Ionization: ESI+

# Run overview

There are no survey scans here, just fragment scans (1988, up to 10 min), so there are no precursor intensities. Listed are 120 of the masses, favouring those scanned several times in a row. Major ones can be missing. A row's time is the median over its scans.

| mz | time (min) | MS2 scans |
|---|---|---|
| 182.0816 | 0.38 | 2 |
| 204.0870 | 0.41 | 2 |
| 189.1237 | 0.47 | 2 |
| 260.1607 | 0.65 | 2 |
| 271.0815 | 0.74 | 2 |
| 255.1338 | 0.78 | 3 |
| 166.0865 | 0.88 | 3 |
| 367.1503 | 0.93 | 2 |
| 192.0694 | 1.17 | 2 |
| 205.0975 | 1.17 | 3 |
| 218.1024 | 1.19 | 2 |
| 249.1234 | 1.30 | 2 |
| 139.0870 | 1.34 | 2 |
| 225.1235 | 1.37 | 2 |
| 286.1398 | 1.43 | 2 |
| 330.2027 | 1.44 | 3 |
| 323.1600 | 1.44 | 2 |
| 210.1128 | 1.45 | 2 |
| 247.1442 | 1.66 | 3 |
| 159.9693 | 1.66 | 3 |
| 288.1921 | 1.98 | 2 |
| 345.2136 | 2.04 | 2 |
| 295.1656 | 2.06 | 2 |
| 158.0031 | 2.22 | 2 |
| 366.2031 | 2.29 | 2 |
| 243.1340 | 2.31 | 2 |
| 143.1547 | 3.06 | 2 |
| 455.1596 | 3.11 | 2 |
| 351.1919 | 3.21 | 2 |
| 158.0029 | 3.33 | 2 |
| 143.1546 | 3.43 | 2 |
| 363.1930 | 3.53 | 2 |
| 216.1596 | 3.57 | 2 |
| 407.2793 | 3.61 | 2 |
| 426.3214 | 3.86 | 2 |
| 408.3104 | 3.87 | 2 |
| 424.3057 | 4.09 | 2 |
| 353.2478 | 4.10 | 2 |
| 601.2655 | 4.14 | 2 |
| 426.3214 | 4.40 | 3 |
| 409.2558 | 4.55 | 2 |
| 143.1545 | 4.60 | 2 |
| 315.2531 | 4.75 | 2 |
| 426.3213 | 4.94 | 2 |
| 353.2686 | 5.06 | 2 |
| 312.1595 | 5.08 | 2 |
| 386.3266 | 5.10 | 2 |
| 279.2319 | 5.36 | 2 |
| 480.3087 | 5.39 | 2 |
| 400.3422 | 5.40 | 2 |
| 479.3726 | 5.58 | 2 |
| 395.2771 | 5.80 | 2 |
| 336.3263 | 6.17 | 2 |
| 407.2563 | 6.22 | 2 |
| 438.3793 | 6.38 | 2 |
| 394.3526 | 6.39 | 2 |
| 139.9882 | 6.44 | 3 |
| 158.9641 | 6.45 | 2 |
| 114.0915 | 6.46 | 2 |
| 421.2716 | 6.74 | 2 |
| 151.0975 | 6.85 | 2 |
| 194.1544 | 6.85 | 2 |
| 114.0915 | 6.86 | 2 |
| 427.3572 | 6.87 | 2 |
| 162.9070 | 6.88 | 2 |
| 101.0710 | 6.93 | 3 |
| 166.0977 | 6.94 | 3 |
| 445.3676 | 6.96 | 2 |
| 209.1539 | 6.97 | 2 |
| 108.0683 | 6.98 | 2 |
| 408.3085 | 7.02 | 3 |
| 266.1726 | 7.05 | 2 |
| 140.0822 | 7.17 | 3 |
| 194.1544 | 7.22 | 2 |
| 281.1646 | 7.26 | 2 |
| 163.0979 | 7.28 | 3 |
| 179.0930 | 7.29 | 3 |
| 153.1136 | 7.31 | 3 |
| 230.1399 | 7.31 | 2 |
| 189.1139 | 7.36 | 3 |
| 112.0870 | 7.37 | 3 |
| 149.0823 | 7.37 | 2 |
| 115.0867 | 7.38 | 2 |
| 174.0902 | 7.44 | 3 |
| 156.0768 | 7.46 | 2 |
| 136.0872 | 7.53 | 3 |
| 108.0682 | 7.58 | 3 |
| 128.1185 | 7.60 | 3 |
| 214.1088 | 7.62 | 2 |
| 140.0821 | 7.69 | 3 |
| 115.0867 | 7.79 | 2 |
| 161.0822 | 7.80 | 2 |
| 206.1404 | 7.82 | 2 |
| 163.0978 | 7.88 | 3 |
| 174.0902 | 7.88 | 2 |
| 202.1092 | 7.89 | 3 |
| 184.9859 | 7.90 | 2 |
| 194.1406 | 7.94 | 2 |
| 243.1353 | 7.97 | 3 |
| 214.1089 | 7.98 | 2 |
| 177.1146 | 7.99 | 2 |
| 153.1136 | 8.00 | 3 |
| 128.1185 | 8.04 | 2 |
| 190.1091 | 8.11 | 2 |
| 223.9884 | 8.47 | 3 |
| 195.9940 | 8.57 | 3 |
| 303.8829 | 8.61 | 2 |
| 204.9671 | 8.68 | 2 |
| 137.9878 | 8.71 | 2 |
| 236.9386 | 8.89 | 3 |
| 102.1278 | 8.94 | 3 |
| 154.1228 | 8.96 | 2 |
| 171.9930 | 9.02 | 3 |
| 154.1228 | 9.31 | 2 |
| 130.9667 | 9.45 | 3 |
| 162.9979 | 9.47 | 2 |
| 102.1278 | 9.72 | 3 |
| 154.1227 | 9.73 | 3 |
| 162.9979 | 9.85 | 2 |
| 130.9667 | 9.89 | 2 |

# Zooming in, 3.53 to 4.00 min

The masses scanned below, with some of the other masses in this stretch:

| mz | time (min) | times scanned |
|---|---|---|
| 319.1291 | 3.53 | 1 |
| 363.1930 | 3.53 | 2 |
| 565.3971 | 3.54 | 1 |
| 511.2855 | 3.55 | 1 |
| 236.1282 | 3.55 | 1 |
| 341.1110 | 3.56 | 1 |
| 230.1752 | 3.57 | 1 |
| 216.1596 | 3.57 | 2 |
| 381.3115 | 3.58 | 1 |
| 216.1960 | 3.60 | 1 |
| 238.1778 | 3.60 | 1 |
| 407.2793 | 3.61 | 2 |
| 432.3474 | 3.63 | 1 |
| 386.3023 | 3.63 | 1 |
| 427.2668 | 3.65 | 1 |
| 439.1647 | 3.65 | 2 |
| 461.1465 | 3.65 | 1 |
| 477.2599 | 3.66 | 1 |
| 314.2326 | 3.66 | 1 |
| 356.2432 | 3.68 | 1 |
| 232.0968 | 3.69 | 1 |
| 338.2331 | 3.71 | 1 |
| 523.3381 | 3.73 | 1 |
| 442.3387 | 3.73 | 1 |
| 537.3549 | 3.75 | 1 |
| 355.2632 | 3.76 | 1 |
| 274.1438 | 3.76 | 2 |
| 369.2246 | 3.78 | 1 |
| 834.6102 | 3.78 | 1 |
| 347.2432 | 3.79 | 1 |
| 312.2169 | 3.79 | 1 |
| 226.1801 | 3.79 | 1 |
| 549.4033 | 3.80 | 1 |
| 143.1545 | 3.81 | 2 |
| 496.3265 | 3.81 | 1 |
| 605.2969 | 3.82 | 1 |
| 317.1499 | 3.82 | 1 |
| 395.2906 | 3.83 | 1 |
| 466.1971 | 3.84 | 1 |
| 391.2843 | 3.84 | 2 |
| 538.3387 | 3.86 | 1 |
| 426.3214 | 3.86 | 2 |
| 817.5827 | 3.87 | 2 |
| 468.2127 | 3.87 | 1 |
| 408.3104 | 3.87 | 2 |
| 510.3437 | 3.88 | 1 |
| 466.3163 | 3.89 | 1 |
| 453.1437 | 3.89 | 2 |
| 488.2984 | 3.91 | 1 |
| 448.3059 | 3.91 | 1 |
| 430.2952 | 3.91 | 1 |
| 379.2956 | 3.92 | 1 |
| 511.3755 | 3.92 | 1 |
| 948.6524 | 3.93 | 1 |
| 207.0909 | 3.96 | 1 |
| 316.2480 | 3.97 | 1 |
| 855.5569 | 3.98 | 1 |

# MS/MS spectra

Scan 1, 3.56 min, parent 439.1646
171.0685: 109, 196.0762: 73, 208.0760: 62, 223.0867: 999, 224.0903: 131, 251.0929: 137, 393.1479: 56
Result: C22H24ClN6O2+; most likely C22H23ClN6O2 as [M+H]+. No structure assigned. Confidence 0.98.
Annotated peaks:
- 251.0929 = C14H11N4O+
- 223.0867 = C14H11N2O+
- 208.0760 = C14H10NO+
- 196.0762 = C13H10NO+
- 171.0685 = C8H12ClN2+

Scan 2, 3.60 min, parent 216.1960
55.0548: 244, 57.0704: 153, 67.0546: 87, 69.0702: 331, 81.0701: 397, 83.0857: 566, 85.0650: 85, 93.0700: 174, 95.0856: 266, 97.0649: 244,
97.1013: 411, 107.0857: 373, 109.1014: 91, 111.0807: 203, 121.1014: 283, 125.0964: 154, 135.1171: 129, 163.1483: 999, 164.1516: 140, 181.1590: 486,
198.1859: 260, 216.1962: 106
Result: The ion is C12H26NO2+. Confidence 1.00. Class: Fatty Acyls.
Annotated peaks:
- 216.1962 = C12H26NO2+ precursor
- 198.1859 = C12H24NO+ (loss of H2O)
- 181.1590 = C12H21O+ (loss of H2O + NH3)
- 163.1483 = C12H19+ (loss of 2 H2O + NH3)
- 135.1171 = C10H15+
- 121.1014 = C9H13+
- 111.0807 = C7H11O+
- 109.1014 = C8H13+
- 107.0857 = C8H11+
- 97.1013 = C7H13+
- 97.0649 = C6H9O+
- 95.0856 = C7H11+
- 93.0700 = C7H9+
- 85.0650 = C5H9O+
- 83.0857 = C6H11+
- 81.0701 = C6H9+
- 69.0702 = C5H9+
- 67.0546 = C5H7+
- 57.0704 = C4H9+
- 55.0548 = C4H7+

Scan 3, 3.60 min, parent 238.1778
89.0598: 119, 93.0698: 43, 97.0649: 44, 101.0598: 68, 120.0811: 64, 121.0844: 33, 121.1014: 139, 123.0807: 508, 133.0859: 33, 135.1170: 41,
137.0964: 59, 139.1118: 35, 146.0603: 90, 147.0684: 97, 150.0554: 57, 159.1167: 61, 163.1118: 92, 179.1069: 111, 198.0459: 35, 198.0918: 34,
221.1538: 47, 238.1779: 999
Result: The ion is C12H25NNaO2+. This ion alone may not settle the call. Confidence 0.98.
Annotated peaks:
- 238.1779 = C12H25NNaO2+ precursor
- 139.1118 = C9H15O+
- 137.0964 = C9H13O+
- 135.1170 = C10H15+
- 123.0807 = C8H11O+
- 121.1014 = C9H13+
- 101.0598 = C5H9O2+
- 97.0649 = C6H9O+
- 93.0698 = C7H9+

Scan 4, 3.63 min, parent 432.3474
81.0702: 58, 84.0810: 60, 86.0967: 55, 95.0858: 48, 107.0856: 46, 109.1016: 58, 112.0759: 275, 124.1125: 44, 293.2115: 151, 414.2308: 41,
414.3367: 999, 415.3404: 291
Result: C27H46NO3+; most likely C27H45NO3 as [M+H]+. No structure assigned. Confidence 0.88. Class: Steroids and steroid derivatives.
Chance of each structure for C27H45NO3 [M+H]+:
- Peimine, CC1CCC2N(C1)CC1C3CC4C(CC(O)C5CC(O)CCC54C)C3CCC1C2(C)O: 0.31
- CC1CCC2C(C)C3CCC4(O)C(CC5C4CC(O)C4CC(O)CCC45C)C3CN2C1: 0.08
- CC1CCC2C(C)C3CC(O)C4C(CC5C4CC(O)C4CC(O)CCC45C)C3CN2C1: 0.07
- something else: 0.54
Annotated peaks:
- 414.3367 = C27H44NO2+ (loss of H2O)
- 293.2115 = C18H29O3+
- 124.1125 = C8H14N+
- 112.0759 = C6H10NO+
- 109.1016 = C8H13+
- 107.0856 = C8H11+
- 95.0858 = C7H11+
- 86.0967 = C5H12N+
- 84.0810 = C5H10N+
- 81.0702 = C6H9+

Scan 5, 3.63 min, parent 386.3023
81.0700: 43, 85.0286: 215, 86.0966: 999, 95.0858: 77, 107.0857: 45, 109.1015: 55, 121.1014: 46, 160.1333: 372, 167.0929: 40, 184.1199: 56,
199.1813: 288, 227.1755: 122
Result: C20H40N3O4+; most likely C20H39N3O4 as [M+H]+. No structure assigned. Confidence 0.93. Class: Polypeptides.
Annotated peaks:
- 227.1755 = C12H23N2O2+
- 199.1813 = C11H23N2O+
- 160.1333 = C8H18NO2+
- 121.1014 = C9H13+
- 109.1015 = C8H13+
- 107.0857 = C8H11+
- 95.0858 = C7H11+
- 86.0966 = C5H12N+
- 85.0286 = C4H5O2+
- 81.0700 = C6H9+

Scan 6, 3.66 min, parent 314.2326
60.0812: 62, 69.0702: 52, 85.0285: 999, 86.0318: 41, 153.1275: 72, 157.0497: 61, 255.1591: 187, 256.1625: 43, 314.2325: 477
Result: Fragments are those of a acylcarnitine. Mass fits CAR 10:1, C17H31NO4, as [M+H]+.
Annotated peaks:
- 314.2325 = C17H32NO4+ precursor
- 255.1591 = C14H23O4+ (loss of C3H9N)
- 157.0497 = C7H9O4+
- 153.1275 = C10H17O+
- 85.0285 = C4H5O2+
- 69.0702 = C5H9+
- 60.0812 = C3H10N+

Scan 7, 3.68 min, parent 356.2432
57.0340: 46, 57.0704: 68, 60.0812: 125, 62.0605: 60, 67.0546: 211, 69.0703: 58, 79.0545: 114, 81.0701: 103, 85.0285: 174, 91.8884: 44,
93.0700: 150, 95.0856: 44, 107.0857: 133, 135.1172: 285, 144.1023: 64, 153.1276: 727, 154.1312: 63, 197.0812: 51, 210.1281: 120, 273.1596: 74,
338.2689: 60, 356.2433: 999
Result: C19H34NO5+; most likely C19H33NO5 as [M+H]+. No structure assigned. Confidence 0.90.
Annotated peaks:
- 356.2433 = C19H34NO5+ precursor
- 197.0812 = C10H13O4+
- 153.1276 = C10H17O+
- 144.1023 = C7H14NO2+
- 135.1172 = C10H15+
- 107.0857 = C8H11+
- 95.0856 = C7H11+
- 93.0700 = C7H9+
- 85.0285 = C4H5O2+
- 81.0701 = C6H9+
- 79.0545 = C6H7+
- 69.0703 = C5H9+
- 67.0546 = C5H7+
- 62.0605 = C2H8NO+
- 60.0812 = C3H10N+
- 57.0704 = C4H9+
- 57.0340 = C3H5O+

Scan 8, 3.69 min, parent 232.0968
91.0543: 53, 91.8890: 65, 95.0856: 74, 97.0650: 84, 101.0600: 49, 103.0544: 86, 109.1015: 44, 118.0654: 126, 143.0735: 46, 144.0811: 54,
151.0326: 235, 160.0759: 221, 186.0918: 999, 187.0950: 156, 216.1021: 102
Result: The ion is C13H14NO3+. Confidence 0.94.
Chance of each structure for C13H13NO3 [M+H]+:
- 2-(but-3-ynoylamino)-3-phenylpropanoic acid, C#CCC(=O)NC(Cc1ccccc1)C(=O)O: 0.08
- 5-(1H-indol-3-yl)-2-oxopentanoic acid, O=C(O)C(=O)CCCc1c[nH]c2ccccc12: 0.03
- something else: 0.89
Annotated peaks:
- 186.0918 = C12H12NO+ (loss of CH2O2)
- 160.0759 = C10H10NO+ (loss of C3H4O2)
- 144.0811 = C10H10N+ (loss of C3H4O3)
- 118.0654 = C8H8N+
- 103.0544 = C8H7+
- 101.0600 = C5H9O2+
- 97.0650 = C6H9O+
- 95.0856 = C7H11+
- 91.0543 = C7H7+

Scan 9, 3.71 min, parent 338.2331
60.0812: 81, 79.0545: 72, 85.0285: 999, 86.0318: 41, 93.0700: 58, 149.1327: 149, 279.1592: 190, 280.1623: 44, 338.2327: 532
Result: Lipid: CAR 12:3 (C19H31NO4, [M+H]+).
Annotated peaks:
- 338.2327 = C19H32NO4+ precursor
- 279.1592 = C16H23O4+ (loss of C3H9N)
- 149.1327 = C11H17+
- 93.0700 = C7H9+
- 85.0285 = C4H5O2+
- 79.0545 = C6H7+
- 60.0812 = C3H10N+

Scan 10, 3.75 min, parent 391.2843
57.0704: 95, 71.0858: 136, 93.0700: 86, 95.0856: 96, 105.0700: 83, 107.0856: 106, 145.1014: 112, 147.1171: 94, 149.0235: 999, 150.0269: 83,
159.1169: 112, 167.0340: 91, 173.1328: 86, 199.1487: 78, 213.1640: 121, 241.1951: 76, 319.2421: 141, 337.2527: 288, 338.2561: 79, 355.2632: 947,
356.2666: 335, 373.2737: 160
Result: The ion is C24H39O4+. Confidence 1.00. Class: Steroids and steroid derivatives.
Annotated peaks:
- 373.2737 = C24H37O3+ (loss of H2O)
- 355.2632 = C24H35O2+ (loss of 2 H2O)
- 337.2527 = C24H33O+ (loss of 3 H2O)
- 319.2421 = C24H31+
- 241.1951 = C18H25+
- 213.1640 = C16H21+
- 199.1487 = C15H19+
- 173.1328 = C13H17+
- 167.0340 = C8H7O4+
- 159.1169 = C12H15+
- 149.0235 = C8H5O3+
- 147.1171 = C11H15+
- 145.1014 = C11H13+
- 107.0856 = C8H11+
- 105.0700 = C8H9+
- 95.0856 = C7H11+
- 93.0700 = C7H9+
- 71.0858 = C5H11+
- 57.0704 = C4H9+

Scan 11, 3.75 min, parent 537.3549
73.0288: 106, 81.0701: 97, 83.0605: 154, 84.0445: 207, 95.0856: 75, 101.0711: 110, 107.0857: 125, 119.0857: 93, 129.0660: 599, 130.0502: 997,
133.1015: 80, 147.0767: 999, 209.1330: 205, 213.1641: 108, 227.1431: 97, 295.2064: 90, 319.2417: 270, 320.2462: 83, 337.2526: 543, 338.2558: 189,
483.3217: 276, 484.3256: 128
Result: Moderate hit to Gln-CA, CC(CCC(=O)NC(CCC(N)=O)C(=O)O)C1CCC2C3C(O)CC4CC(O)CCC4(C)C3CC(O)C12C; C29H48N2O7 as [M+H]+. The formula is firmer than the structure. Ambiguous: Gln-aMCA (CC(CCC(=O)NC(CCC(N)=O)C(=O)O)C1CCC2C3C(O)C(O)C4CC(O)CCC4(C)C3CCC12C) fits too.
Annotated peaks:
- 483.3217 = C29H43N2O4+ (loss of 3 H2O)
- 295.2064 = C21H27O+
- 227.1431 = C16H19O+
- 213.1641 = C16H21+
- 209.1330 = C16H17+
- 147.0767 = C5H11N2O3+
- 130.0502 = C5H8NO3+
- 129.0660 = C5H9N2O2+
- 119.0857 = C9H11+
- 107.0857 = C8H11+
- 101.0711 = C4H9N2O+
- 95.0856 = C7H11+
- 84.0445 = C4H6NO+
- 83.0605 = C4H7N2+

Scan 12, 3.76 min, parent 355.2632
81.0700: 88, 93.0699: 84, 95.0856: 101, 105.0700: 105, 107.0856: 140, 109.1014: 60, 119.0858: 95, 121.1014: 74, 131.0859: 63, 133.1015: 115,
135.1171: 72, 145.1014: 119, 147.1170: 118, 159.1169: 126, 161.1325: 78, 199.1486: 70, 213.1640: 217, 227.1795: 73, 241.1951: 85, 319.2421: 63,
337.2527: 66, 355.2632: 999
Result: The ion is C24H35O2+. Confidence 1.00. Class: Steroids and steroid derivatives. May be an in-source fragment.
Annotated peaks:
- 355.2632 = C24H35O2+ precursor
- 337.2527 = C24H33O+ (loss of H2O)
- 319.2421 = C24H31+ (loss of 2 H2O)
- 241.1951 = C18H25+
- 227.1795 = C17H23+
- 213.1640 = C16H21+
- 199.1486 = C15H19+
- 161.1325 = C12H17+
- 159.1169 = C12H15+
- 147.1170 = C11H15+
- 145.1014 = C11H13+
- 135.1171 = C10H15+
- 133.1015 = C10H13+
- 131.0859 = C10H11+
- 121.1014 = C9H13+
- 119.0858 = C9H11+
- 109.1014 = C8H13+
- 107.0856 = C8H11+
- 105.0700 = C8H9+
- 95.0856 = C7H11+
- 93.0699 = C7H9+
- 81.0700 = C6H9+

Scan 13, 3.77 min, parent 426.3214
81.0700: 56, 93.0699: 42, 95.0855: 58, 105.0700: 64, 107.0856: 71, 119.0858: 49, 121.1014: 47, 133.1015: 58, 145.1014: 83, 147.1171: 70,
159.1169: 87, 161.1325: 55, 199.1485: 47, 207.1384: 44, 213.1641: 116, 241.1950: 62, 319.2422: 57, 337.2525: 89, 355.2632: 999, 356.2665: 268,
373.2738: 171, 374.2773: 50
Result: Level 2: cholic acid | C24H40O5 | [M+NH4]+ | C12(C)CCC(O)CC1CC(O)C1C2CC(O)C2(C)C(C(C)CCC(=O)O)CCC12. (Lipids and lipid-like molecules > Steroids and steroid derivatives).
Annotated peaks:
- 373.2738 = C24H37O3+ (loss of 2 H2O + NH3)
- 355.2632 = C24H35O2+
- 337.2525 = C24H33O+
- 213.1641 = C16H21+
- 207.1384 = C13H19O2+
- 199.1485 = C15H19+
- 161.1325 = C12H17+
- 159.1169 = C12H15+
- 147.1171 = C11H15+
- 145.1014 = C11H13+
- 133.1015 = C10H13+
- 121.1014 = C9H13+
- 119.0858 = C9H11+
- 107.0856 = C8H11+
- 105.0700 = C8H9+
- 95.0855 = C7H11+
- 93.0699 = C7H9+
- 81.0700 = C6H9+

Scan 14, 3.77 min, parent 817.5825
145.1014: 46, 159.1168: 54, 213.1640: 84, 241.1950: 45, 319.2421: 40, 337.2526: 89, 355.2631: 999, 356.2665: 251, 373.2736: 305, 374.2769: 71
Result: Comes out with scan 13, and together they fit one molecule, C24H40O5, as [M+NH4]+ there and [2M+H]+ here. The ion is then C48H81O10+.
Annotated peaks:
- 373.2736 = C24H37O3+
- 355.2631 = C24H35O2+
- 337.2526 = C24H33O+
- 319.2421 = C24H31+
- 241.1950 = C18H25+
- 213.1640 = C16H21+
- 159.1168 = C12H15+
- 145.1014 = C11H13+

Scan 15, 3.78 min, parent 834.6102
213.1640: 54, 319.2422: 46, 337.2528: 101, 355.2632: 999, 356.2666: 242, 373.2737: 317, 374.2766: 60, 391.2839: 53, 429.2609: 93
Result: Appears at about the same time as scan 13, and the two masses fit one molecule, C24H40O5, as [M+NH4]+ there and [2M+NH4]+ here. So this ion is probably C48H84NO10+.
Annotated peaks:
- 391.2839 = C24H39O4+
- 373.2737 = C24H37O3+
- 355.2632 = C24H35O2+
- 337.2528 = C24H33O+
- 319.2422 = C24H31+
- 213.1640 = C16H21+

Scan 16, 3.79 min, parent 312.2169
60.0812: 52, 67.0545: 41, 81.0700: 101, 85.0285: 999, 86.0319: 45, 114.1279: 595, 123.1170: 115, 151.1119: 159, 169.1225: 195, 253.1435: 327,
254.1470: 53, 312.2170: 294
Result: Fragments are those of a acylcarnitine. Mass fits CAR 10:2, C17H29NO4, as [M+H]+. Double-bond position and branching are not determined.
Annotated peaks:
- 312.2170 = C17H30NO4+ precursor
- 253.1435 = C14H21O4+ (loss of C3H9N)
- 169.1225 = C10H17O2+
- 151.1119 = C10H15O+
- 123.1170 = C9H15+
- 114.1279 = C7H16N+
- 85.0285 = C4H5O2+
- 81.0700 = C6H9+
- 67.0545 = C5H7+
- 60.0812 = C3H10N+

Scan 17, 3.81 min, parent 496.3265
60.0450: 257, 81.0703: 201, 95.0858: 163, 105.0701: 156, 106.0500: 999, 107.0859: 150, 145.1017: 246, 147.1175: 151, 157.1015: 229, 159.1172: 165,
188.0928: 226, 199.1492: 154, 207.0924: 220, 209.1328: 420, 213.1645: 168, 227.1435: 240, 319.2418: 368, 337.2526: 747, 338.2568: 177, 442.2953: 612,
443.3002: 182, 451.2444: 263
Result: Formula C27H45NO7, ion [M+H]+. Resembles Ser-CA (CC(CCC(=O)NC(CO)C(=O)O)C1CCC2C3C(O)CC4CC(O)CCC4(C)C3CC(O)C12C) but not peak for peak; possibly an isomer. The spectrum does not separate it from Ser-aMCA (CC(CCC(=O)NC(CO)C(=O)O)C1CCC2C3C(O)C(O)C4CC(O)CCC4(C)C3CCC12C). Class: Lipids and lipid-like molecules > Steroids and steroid derivatives.
Annotated peaks:
- 442.2953 = C27H40NO4+ (loss of 3 H2O)
- 337.2526 = C24H33O+
- 319.2418 = C24H31+
- 227.1435 = C16H19O+
- 213.1645 = C16H21+
- 209.1328 = C16H17+
- 199.1492 = C15H19+
- 188.0928 = C8H14NO4+
- 159.1172 = C12H15+
- 157.1015 = C12H13+
- 147.1175 = C11H15+
- 145.1017 = C11H13+
- 107.0859 = C8H11+
- 106.0500 = C3H8NO3+
- 105.0701 = C8H9+
- 95.0858 = C7H11+

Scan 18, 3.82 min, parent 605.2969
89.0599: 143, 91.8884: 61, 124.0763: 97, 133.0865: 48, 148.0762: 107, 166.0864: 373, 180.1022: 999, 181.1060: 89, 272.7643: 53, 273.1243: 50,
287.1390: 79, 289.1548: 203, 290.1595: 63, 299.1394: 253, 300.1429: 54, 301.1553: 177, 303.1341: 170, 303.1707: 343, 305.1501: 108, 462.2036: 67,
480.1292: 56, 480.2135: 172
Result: C33H41N4O7+; most likely C33H40N4O7 as [M+H]+. No structure assigned. Confidence 0.92. Class: Tetrapyrroles and derivatives.
Annotated peaks:
- 480.2135 = C26H30N3O6+
- 462.2036 = C26H28N3O5+
- 305.1501 = C16H21N2O4+
- 303.1707 = C17H23N2O3+
- 303.1341 = C16H19N2O4+
- 301.1553 = C17H21N2O3+
- 299.1394 = C17H19N2O3+
- 289.1548 = C16H21N2O3+
- 287.1390 = C16H19N2O3+
- 273.1243 = C15H17N2O3+
- 180.1022 = C10H14NO2+
- 166.0864 = C9H12NO2+
- 148.0762 = C9H10NO+
- 124.0763 = C7H10NO+

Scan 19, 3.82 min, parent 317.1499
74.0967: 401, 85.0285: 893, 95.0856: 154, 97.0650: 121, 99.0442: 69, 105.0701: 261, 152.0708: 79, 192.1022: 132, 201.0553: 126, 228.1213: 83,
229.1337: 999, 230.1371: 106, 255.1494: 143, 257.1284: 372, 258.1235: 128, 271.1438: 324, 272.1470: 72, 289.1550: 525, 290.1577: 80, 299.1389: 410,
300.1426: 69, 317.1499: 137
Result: C17H21N2O4+; most likely C17H20N2O4 as [M+H]+. No structure assigned. Confidence 0.82.
Annotated peaks:
- 317.1499 = C17H21N2O4+ precursor
- 299.1389 = C17H19N2O3+ (loss of H2O)
- 289.1550 = C16H21N2O3+ (loss of CO)
- 271.1438 = C16H19N2O2+ (loss of CH2O2)
- 257.1284 = C15H17N2O2+ (loss of C2H4O2)
- 255.1494 = C16H19N2O+ (loss of CH2O3)
- 229.1337 = C14H17N2O+ (loss of C3H4O3)
- 201.0553 = C12H9O3+
- 192.1022 = C11H14NO2+
- 152.0708 = C8H10NO2+
- 105.0701 = C8H9+
- 99.0442 = C5H7O2+
- 97.0650 = C6H9O+
- 95.0856 = C7H11+
- 85.0285 = C4H5O2+
- 74.0967 = C4H12N+

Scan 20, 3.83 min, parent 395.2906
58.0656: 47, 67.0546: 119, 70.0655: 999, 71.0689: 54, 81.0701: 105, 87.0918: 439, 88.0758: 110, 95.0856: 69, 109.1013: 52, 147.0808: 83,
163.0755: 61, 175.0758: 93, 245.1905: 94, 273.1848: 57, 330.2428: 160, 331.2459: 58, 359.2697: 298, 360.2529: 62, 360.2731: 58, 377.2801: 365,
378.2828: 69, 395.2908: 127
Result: C22H39N2O4+; most likely C22H38N2O4 as [M+H]+. No structure assigned. Confidence 0.84.
Annotated peaks:
- 395.2908 = C22H39N2O4+ precursor
- 377.2801 = C22H37N2O3+ (loss of H2O)
- 360.2529 = C22H34NO3+ (loss of H2O + NH3)
- 359.2697 = C22H35N2O2+ (loss of 2 H2O)
- 330.2428 = C21H32NO2+
- 245.1905 = C17H25O+
- 175.0758 = C11H11O2+
- 163.0755 = C10H11O2+
- 147.0808 = C10H11O+
- 109.1013 = C8H13+
- 95.0856 = C7H11+
- 88.0758 = C4H10NO+
- 87.0918 = C4H11N2+
- 81.0701 = C6H9+
- 70.0655 = C4H8N+
- 67.0546 = C5H7+
- 58.0656 = C3H8N+

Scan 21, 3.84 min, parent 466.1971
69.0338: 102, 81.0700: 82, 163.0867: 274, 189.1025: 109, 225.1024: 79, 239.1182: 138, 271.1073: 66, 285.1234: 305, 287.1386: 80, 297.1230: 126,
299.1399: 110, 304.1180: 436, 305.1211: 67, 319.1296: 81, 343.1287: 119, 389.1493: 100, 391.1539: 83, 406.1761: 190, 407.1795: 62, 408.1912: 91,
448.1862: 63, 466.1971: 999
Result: C25H28N3O6+; most likely C25H27N3O6 as [M+H]+. No structure assigned. Confidence 0.93. Class: Tetrapyrroles and derivatives.
Chance of each structure for C25H27N3O6 [M+H]+:
- Uroerythrin, C=CC1=C(C)C(=O)N=C1C=c1[nH]c(=Cc2[nH]c(O)c(C)c2CCC(=O)O)c(CCC(=O)O)c1C: 0.29
- C=CC1=C(C)C(=Cc2[nH]c(C=C3NC(=O)C(C)=C3CCC(=O)O)c(CCC(=O)O)c2C)NC1=O: 0.25
- something else: 0.46
Annotated peaks:
- 466.1971 = C25H28N3O6+ precursor
- 448.1862 = C25H26N3O5+ (loss of H2O)
- 408.1912 = C23H26N3O4+ (loss of C2H2O2)
- 406.1761 = C23H24N3O4+ (loss of C2H4O2)
- 391.1539 = C24H23O5+ (loss of CH5N3O)
- 389.1493 = C23H21N2O4+ (loss of C2H7NO2)
- 343.1287 = C18H19N2O5+
- 319.1296 = C16H19N2O5+
- 304.1180 = C16H18NO5+
- 299.1399 = C17H19N2O3+
- 297.1230 = C17H17N2O3+
- 287.1386 = C16H19N2O3+
- 285.1234 = C16H17N2O3+
- 271.1073 = C15H15N2O3+
- 239.1182 = C15H15N2O+
- 225.1024 = C14H13N2O+
- 189.1025 = C11H13N2O+
- 163.0867 = C9H11N2O+
- 81.0700 = C6H9+
- 69.0338 = C4H5O+

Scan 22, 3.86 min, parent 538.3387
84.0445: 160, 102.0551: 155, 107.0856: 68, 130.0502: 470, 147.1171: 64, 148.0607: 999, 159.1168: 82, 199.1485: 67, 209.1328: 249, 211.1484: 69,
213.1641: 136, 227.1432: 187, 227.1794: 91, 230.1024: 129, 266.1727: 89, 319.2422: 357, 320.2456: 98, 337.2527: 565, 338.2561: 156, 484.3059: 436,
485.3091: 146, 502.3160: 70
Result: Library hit: Glu-CA; C29H47NO8; [M+H]+; C12CC(O)CCC1(C)C1CC(O)C3(C)C(C(C)CCC(=O)NC(CCC(=O)O)C(=O)O)CCC3C1C(O)C2. Alternative with the same formula: Glu-aMCA (CC(CCC(=O)NC(CCC(=O)O)C(=O)O)C1CCC2C3C(O)C(O)C4CC(O)CCC4(C)C3CCC12C).
Annotated peaks:
- 502.3160 = C29H44NO6+ (loss of 2 H2O)
- 484.3059 = C29H42NO5+ (loss of 3 H2O)
- 230.1024 = C10H16NO5+
- 227.1794 = C17H23+
- 227.1432 = C16H19O+
- 213.1641 = C16H21+
- 211.1484 = C16H19+
- 209.1328 = C16H17+
- 199.1485 = C15H19+
- 159.1168 = C12H15+
- 148.0607 = C5H10NO4+
- 147.1171 = C11H15+
- 130.0502 = C5H8NO3+
- 107.0856 = C8H11+
- 102.0551 = C4H8NO2+
- 84.0445 = C4H6NO+

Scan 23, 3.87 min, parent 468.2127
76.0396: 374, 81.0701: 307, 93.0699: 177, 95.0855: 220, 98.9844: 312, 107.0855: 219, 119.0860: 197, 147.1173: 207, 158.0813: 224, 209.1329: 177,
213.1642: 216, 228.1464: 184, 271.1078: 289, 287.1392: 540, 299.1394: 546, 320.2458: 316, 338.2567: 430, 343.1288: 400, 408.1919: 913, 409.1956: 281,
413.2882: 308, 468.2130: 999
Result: C25H30N3O6+; most likely C25H29N3O6 as [M+H]+. No structure assigned. Confidence 0.93. Class: Tetrapyrroles and derivatives.
Annotated peaks:
- 468.2130 = C25H30N3O6+ precursor
- 408.1919 = C23H26N3O4+ (loss of C2H4O2)
- 343.1288 = C18H19N2O5+
- 299.1394 = C17H19N2O3+
- 287.1392 = C16H19N2O3+
- 271.1078 = C15H15N2O3+
- 213.1642 = C16H21+
- 209.1329 = C16H17+
- 158.0813 = C7H12NO3+
- 147.1173 = C11H15+
- 119.0860 = C9H11+
- 107.0855 = C8H11+
- 95.0855 = C7H11+
- 93.0699 = C7H9+
- 81.0701 = C6H9+
- 76.0396 = C2H6NO2+

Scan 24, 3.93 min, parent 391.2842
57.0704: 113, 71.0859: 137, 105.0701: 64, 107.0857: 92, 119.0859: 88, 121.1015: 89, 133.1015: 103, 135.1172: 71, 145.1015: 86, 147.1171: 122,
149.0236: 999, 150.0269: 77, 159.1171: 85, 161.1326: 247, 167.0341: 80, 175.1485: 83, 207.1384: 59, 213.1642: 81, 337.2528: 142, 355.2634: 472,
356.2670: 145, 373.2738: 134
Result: The ion is C24H39O4+. Confidence 0.99. Class: Steroids and steroid derivatives.
Annotated peaks:
- 373.2738 = C24H37O3+ (loss of H2O)
- 355.2634 = C24H35O2+ (loss of 2 H2O)
- 337.2528 = C24H33O+ (loss of 3 H2O)
- 213.1642 = C16H21+
- 207.1384 = C13H19O2+
- 175.1485 = C13H19+
- 167.0341 = C8H7O4+
- 161.1326 = C12H17+
- 159.1171 = C12H15+
- 149.0236 = C8H5O3+
- 147.1171 = C11H15+
- 145.1015 = C11H13+
- 135.1172 = C10H15+
- 133.1015 = C10H13+
- 121.1015 = C9H13+
- 119.0859 = C9H11+
- 107.0857 = C8H11+
- 105.0701 = C8H9+
- 71.0859 = C5H11+
- 57.0704 = C4H9+

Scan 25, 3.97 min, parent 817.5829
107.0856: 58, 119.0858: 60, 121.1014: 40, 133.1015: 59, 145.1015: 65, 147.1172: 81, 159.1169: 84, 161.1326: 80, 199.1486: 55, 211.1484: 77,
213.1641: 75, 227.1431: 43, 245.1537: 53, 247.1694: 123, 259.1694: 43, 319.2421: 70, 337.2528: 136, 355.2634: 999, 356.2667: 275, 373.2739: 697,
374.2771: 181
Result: Elutes with scan 13, and together they fit one molecule, C24H40O5, as [M+NH4]+ there and [2M+H]+ here. That would make the ion C48H81O10+.
Annotated peaks:
- 373.2739 = C24H37O3+
- 355.2634 = C24H35O2+
- 337.2528 = C24H33O+
- 319.2421 = C24H31+
- 259.1694 = C17H23O2+
- 247.1694 = C16H23O2+
- 245.1537 = C16H21O2+
- 227.1431 = C16H19O+
- 213.1641 = C16H21+
- 211.1484 = C16H19+
- 199.1486 = C15H19+
- 161.1326 = C12H17+
- 159.1169 = C12H15+
- 147.1172 = C11H15+
- 145.1015 = C11H13+
- 133.1015 = C10H13+
- 121.1014 = C9H13+
- 119.0858 = C9H11+
- 107.0856 = C8H11+

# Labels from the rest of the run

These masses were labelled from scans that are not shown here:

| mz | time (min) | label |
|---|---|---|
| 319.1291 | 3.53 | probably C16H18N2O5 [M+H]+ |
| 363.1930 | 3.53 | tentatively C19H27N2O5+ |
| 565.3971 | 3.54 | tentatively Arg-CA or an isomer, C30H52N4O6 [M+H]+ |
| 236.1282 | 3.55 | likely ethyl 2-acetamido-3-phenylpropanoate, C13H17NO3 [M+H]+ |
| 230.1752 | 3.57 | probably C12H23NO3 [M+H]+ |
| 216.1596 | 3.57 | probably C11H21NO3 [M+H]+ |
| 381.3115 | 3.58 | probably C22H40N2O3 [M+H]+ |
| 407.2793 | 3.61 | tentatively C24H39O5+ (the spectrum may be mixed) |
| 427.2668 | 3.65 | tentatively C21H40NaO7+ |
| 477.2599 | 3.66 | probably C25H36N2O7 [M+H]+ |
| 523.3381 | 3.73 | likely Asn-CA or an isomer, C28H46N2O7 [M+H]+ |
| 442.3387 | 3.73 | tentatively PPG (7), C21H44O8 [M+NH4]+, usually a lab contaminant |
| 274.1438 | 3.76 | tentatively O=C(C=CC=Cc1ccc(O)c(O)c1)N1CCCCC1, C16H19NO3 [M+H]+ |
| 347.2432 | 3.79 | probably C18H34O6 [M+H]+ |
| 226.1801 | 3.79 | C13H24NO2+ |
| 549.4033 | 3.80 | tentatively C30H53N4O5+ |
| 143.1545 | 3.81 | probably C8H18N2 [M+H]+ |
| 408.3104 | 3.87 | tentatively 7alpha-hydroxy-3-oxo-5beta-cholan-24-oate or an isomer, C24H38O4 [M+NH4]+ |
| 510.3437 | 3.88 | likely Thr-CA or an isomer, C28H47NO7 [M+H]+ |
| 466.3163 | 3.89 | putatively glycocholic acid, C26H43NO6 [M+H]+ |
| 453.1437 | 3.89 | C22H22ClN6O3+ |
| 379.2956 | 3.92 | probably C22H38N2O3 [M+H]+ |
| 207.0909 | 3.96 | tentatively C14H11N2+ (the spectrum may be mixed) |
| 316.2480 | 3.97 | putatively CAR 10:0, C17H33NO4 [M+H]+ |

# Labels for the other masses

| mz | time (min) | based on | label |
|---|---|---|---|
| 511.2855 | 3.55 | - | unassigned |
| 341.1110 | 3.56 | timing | probably [M+Na]+ of the molecule that gives 319.1291 (C16H18N2O5) |
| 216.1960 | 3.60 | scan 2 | C12H26NO2+ |
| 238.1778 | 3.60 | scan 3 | probably C12H25NNaO2+ |
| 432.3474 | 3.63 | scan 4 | probably C27H45NO3 [M+H]+ |
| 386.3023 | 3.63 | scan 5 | probably C20H39N3O4 [M+H]+ |
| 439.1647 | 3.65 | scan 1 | probably C22H23ClN6O2 [M+H]+ |
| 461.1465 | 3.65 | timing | probably [M+Na]+ of the molecule that gives 439.1647 (C22H23ClN6O2) |
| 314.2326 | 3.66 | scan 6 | CAR 10:1, C17H31NO4 [M+H]+ |
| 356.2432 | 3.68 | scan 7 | probably C19H33NO5 [M+H]+ |
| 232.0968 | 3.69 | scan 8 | C13H14NO3+ |
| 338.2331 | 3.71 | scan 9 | CAR 12:3, C19H31NO4 [M+H]+ |
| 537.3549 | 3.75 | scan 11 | tentatively Gln-CA or an isomer, C29H48N2O7 [M+H]+ |
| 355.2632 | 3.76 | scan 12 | C24H35O2+ |
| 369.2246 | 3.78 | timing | probably [M+Na]+ of the molecule that gives 347.2432 (C18H34O6) |
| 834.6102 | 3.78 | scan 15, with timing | probably [2M+NH4]+ of the molecule that gives 426.3214 (putatively cholic acid) |
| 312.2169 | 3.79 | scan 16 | CAR 10:2, C17H29NO4 [M+H]+ |
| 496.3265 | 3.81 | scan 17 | tentatively Ser-CA or an isomer, C27H45NO7 [M+H]+ |
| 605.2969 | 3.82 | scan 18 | probably C33H40N4O7 [M+H]+ |
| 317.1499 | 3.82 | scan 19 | probably C17H20N2O4 [M+H]+ |
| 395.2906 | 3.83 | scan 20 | probably C22H38N2O4 [M+H]+ |
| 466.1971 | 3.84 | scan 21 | probably C25H27N3O6 [M+H]+ |
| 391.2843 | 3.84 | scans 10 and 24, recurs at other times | C24H39O4+ (perhaps background, or a peak's tail) |
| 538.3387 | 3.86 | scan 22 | putatively Glu-CA or an isomer, C29H47NO8 [M+H]+ |
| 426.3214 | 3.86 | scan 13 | putatively cholic acid, C24H40O5 [M+NH4]+ |
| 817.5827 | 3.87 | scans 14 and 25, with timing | probably [2M+H]+ of the molecule that gives 426.3214 (putatively cholic acid) |
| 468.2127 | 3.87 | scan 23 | probably C25H29N3O6 [M+H]+ |
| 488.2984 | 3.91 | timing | probably [M+Na]+ of the molecule that gives 466.3163 (putatively glycocholic acid) |
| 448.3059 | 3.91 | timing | probably [M+H-H2O]+ of the molecule that gives 466.3163 (putatively glycocholic acid) |
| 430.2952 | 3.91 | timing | probably [M+H-2H2O]+ of the molecule that gives 466.3163 (putatively glycocholic acid) |
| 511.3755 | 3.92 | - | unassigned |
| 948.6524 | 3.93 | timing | probably [2M+NH4]+ of the molecule that gives 466.3163 (putatively glycocholic acid) |
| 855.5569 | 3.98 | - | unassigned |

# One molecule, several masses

- At 3.53 min, 2 masses probably come from one molecule, C16H18N2O5: 319.1291 [M+H]+ and 341.1110 [M+Na]+.
- At 3.65 min, 2 masses probably come from one molecule, C22H23ClN6O2: 439.1647 [M+H]+ and 461.1465 [M+Na]+.
- At 3.79 min, 2 masses probably come from one molecule, C18H34O6: 347.2432 [M+H]+ and 369.2246 [M+Na]+.
- At 3.86 min, 3 masses probably come from one molecule, putatively cholic acid (C24H40O5): 426.3214 [M+NH4]+, 817.5827 [2M+H]+ and 834.6102 [2M+NH4]+.
- At 3.89 min, 5 masses probably come from one molecule, putatively glycocholic acid (C26H43NO6): 466.3163 [M+H]+, 488.2984 [M+Na]+, 448.3059 [M+H-H2O]+, 430.2952 [M+H-2H2O]+ and 948.6524 [2M+NH4]+.